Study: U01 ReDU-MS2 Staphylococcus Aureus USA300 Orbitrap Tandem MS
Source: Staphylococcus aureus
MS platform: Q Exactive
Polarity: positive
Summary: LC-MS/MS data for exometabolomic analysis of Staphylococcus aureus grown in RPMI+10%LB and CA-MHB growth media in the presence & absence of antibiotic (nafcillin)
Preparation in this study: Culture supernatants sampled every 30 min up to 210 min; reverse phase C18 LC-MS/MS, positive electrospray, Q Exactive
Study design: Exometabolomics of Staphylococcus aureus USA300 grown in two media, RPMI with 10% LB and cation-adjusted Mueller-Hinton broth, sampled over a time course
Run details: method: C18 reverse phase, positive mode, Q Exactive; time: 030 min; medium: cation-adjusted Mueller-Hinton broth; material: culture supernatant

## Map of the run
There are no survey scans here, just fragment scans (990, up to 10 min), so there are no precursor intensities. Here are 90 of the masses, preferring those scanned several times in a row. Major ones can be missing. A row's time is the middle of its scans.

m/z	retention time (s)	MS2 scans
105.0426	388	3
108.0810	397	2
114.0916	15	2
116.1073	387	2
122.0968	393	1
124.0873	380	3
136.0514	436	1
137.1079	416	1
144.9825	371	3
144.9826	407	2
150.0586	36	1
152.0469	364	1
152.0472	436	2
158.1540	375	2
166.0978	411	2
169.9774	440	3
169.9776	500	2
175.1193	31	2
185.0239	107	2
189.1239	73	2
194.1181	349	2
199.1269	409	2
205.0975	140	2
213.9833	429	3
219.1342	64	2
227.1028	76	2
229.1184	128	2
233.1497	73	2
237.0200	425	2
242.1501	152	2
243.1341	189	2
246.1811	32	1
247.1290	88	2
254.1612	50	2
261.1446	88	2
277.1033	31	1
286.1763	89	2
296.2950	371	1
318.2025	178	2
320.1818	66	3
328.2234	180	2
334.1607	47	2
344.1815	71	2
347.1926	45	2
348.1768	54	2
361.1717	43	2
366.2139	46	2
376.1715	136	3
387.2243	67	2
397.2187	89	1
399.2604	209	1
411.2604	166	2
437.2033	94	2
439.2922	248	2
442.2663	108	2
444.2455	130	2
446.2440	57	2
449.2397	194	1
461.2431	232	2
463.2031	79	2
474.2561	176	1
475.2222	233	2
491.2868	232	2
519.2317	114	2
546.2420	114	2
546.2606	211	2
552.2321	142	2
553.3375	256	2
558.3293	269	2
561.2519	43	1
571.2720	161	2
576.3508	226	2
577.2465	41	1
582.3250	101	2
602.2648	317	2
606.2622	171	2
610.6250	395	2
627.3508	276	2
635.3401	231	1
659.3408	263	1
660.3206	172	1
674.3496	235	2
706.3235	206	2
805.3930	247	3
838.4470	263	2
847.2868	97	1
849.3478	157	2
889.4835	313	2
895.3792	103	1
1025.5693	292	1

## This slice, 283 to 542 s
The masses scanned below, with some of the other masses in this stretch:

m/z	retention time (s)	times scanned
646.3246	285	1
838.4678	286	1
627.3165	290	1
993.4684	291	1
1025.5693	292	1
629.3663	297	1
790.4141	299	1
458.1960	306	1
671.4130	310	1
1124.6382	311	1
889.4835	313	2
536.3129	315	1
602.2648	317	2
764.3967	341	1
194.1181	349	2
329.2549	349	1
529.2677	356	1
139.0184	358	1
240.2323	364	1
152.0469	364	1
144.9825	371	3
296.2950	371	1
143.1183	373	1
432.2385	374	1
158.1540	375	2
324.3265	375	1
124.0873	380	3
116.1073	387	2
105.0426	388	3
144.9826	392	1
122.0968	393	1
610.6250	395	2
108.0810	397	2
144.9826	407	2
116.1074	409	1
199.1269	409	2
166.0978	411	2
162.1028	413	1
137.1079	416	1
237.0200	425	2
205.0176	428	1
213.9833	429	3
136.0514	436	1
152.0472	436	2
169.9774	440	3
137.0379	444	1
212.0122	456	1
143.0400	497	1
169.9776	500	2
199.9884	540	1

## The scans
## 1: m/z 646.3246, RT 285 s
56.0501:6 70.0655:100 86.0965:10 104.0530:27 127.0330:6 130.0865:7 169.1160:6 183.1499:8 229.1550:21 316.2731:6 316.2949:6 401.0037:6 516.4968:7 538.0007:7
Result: Fragments with one fitting formula: 130.0865 C6H12NO2+, 86.0965 C5H12N+, 70.0655 C4H8N+, 56.0501 C3H6N+.

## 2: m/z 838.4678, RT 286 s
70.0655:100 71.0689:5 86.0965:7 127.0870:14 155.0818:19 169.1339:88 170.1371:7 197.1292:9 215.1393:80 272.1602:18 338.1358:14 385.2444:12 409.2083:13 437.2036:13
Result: Likely formula C38H60N8O12 ([M+NH4]+, ion C38H64N9O12+).
Annotated peaks:
70.0655 = C4H8N+
86.0965 = C5H12N+
127.0870 = C6H11N2O+
155.0818 = C7H11N2O2+
169.1339 = C9H17N2O+
197.1292 = C10H17N2O2+
215.1393 = C10H19N2O3+
272.1602 = C12H22N3O4+
Candidates for C38H60N8O12 [M+NH4]+, with the chance of each:
0.21 CC(C)CC(NC(=O)C(NC(=O)C1CCCN1C(=O)C(CCC(=O)O)NC(=O)C1CCC(=O)N1)C(C)C)C(=O)NCC(=O)N1CCCC1C(=O)NC(C(=O)O)C(C)C (in silico)
0.79 other

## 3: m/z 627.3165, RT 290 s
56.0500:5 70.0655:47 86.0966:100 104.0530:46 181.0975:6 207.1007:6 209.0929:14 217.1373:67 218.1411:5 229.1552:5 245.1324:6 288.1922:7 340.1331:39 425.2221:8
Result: Likely formula C28H46N6O8S ([M+H]+, ion C28H47N6O8S+). Class: Polypeptides.
Annotated peaks:
56.0500 = C3H6N+
70.0655 = C4H8N+
86.0966 = C5H12N+
104.0530 = C4H10NS+
181.0975 = C9H13N2O2+
209.0929 = C10H13N2O3+
217.1373 = C10H21N2OS+
229.1552 = C11H21N2O3+
288.1922 = C13H26N3O4+
Candidates for C28H46N6O8S [M+H]+, with the chance of each:
0.18 CCC(C)C(NC(=O)C(CCSC)NC(=O)C1CCCN1C(=O)C1CCC(=O)N1)C(=O)NCC(=O)NC(C(=O)O)C(C)C (in silico)
0.82 other

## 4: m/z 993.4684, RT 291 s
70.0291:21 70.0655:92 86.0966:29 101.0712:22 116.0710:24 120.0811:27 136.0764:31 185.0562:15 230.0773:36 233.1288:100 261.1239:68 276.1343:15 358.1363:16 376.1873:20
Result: Likely formula C47H64N10O14 ([M+H]+, ion C47H65N10O14+). Class: Polypeptides.
Annotated peaks:
70.0291 = C3H4NO+
70.0655 = C4H8N+
86.0966 = C5H12N+
101.0712 = C4H9N2O+
116.0710 = C5H10NO2+
120.0811 = C8H10N+
136.0764 = C8H10NO+
185.0562 = C7H9N2O4+
230.0773 = C8H12N3O5+
233.1288 = C13H17N2O2+
261.1239 = C14H17N2O3+
276.1343 = C14H18N3O3+
358.1363 = C13H20N5O7+
376.1873 = C19H26N3O5+

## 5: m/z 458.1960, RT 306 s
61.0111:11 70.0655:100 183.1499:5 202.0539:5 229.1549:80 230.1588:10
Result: The ion is C20H32N3O7S+. Class: Carboxylic acids and derivatives.
Annotated peaks:
61.0111 = C2H5S+
70.0655 = C4H8N+
183.1499 = C10H19N2O+
202.0539 = C8H12NO3S+
229.1549 = C11H21N2O3+

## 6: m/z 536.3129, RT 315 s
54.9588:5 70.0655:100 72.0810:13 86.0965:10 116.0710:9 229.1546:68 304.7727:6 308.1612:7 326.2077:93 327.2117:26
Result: Fragments with one fitting formula: 116.0710 C5H10NO2+, 86.0965 C5H12N+, 72.0810 C4H10N+, 70.0655 C4H8N+. Ranked ion formulas (unconfirmed): C31H42N3O5+, score 0.12.

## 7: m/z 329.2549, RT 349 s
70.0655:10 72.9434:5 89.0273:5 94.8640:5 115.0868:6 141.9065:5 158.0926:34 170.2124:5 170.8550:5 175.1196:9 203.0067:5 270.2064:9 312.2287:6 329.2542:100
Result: Likely formula C16H32N4O3 ([M+H]+, ion C16H33N4O3+). Class: Carboxylic acids and derivatives.
Annotated peaks:
70.0655 = C4H8N+
115.0868 = C5H11N2O+
158.0926 = C6H12N3O2+
175.1196 = C6H15N4O2+
270.2064 = C15H28NO3+ (CH5N3 lost)
312.2287 = C16H30N3O3+ (NH3 lost)
329.2542 = C16H33N4O3+ (precursor)

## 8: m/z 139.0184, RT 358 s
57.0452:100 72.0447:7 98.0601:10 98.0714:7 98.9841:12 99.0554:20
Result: Fragments with one fitting formula: 57.0452 C2H5N2+.

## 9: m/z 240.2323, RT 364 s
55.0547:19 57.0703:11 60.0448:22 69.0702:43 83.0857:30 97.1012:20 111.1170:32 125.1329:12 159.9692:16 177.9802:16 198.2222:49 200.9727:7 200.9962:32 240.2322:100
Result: The ion is C15H30NO+.
Annotated peaks:
55.0547 = C4H7+
57.0703 = C4H9+
60.0448 = C2H6NO+
69.0702 = C5H9+
83.0857 = C6H11+
97.1012 = C7H13+
111.1170 = C8H15+
125.1329 = C9H17+
198.2222 = C13H28N+ (C2H2O lost)
240.2322 = C15H30NO+ (precursor)

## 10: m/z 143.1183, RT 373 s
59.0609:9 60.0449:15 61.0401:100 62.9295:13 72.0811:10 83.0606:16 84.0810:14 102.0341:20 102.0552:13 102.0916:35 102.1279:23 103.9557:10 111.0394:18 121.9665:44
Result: The ion is C7H15N2O+.
Annotated peaks:
59.0609 = C2H7N2+ (C5H8O lost)
60.0449 = C2H6NO+ (C5H9N lost)
72.0811 = C4H10N+ (C3H5NO lost)
83.0606 = C4H7N2+ (C3H8O lost)
84.0810 = C5H10N+ (C2H5NO lost)
102.0916 = C5H12NO+ (C2H3N lost)

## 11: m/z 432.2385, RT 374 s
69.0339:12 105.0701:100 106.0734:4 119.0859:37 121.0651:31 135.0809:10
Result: Likely formula C24H30O6 ([M+NH4]+, ion C24H34NO6+).
Annotated peaks:
69.0339 = C4H5O+
105.0701 = C8H9+
119.0859 = C9H11+
121.0651 = C8H9O+
135.0809 = C9H11O+

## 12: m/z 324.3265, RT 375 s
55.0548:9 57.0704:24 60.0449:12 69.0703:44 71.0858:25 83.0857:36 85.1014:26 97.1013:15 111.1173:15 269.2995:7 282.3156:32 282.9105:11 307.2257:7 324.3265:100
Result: The ion is C21H42NO+.
Annotated peaks:
55.0548 = C4H7+
57.0704 = C4H9+
60.0449 = C2H6NO+
69.0703 = C5H9+
71.0858 = C5H11+
83.0857 = C6H11+
85.1014 = C6H13+
97.1013 = C7H13+
111.1173 = C8H15+
282.3156 = C19H40N+ (C2H2O lost)
324.3265 = C21H42NO+ (precursor)

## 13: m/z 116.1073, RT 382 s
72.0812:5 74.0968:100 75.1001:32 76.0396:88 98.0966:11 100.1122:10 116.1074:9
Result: The ion is C6H14NO+.

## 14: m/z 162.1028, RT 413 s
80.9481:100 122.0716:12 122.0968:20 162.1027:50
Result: Fragments with one fitting formula: 122.0716 C6H8N3+.

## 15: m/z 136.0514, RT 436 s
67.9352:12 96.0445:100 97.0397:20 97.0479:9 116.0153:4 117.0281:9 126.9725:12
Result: No confident match or formula.

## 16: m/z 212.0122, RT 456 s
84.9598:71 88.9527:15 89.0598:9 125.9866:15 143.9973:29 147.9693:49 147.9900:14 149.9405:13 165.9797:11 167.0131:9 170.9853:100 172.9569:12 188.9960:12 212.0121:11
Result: Likely inorganic or metal-containing ion.

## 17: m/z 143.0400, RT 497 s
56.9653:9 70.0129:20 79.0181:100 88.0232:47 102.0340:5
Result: Not annotated.

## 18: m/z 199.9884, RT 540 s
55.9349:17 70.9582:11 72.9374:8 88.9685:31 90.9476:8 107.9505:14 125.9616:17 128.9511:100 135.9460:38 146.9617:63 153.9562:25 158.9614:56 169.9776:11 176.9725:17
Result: Likely inorganic or metal-containing ion.

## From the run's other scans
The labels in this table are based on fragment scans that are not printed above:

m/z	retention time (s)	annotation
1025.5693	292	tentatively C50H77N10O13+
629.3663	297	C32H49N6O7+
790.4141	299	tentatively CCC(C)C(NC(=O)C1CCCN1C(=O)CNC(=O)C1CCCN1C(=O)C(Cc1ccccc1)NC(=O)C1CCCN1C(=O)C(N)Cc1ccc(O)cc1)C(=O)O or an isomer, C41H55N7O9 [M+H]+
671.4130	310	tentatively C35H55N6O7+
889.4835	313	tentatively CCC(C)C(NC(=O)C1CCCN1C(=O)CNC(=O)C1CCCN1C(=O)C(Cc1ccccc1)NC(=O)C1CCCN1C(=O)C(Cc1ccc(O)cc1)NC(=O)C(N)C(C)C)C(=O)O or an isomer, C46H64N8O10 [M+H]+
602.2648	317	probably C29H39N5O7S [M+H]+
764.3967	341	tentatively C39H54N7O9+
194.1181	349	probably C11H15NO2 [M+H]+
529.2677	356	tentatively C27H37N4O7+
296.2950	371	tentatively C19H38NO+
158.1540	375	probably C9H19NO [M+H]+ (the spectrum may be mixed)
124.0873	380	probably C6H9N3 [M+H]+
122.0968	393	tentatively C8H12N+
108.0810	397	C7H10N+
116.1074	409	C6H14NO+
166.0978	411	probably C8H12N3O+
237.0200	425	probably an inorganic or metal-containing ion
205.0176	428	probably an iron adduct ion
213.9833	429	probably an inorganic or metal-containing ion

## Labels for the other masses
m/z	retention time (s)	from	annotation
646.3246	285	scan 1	unlabelled
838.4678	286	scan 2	probably C38H60N8O12 [M+NH4]+
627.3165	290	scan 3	probably C28H46N6O8S [M+H]+
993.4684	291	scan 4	probably C47H64N10O14 [M+H]+
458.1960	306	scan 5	C20H32N3O7S+
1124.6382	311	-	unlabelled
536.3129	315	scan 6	unlabelled
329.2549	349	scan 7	probably C16H32N4O3 [M+H]+
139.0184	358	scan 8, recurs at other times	unlabelled (perhaps background, or a peak's tail)
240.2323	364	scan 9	C15H30NO+
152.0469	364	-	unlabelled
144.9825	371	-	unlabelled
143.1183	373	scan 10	C7H15N2O+
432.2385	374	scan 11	probably C24H30O6 [M+NH4]+
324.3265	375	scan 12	C21H42NO+
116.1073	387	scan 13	probably C6H14NO+
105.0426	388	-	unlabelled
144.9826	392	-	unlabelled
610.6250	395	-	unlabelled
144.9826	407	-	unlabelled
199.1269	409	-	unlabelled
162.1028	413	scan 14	unlabelled
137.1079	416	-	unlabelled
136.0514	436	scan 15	unlabelled
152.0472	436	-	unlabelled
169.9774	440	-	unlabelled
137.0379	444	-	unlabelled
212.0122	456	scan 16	probably an inorganic or metal-containing ion
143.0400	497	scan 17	unlabelled
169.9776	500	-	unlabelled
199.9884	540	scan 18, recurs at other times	probably an inorganic or metal-containing ion (perhaps background, or a peak's tail)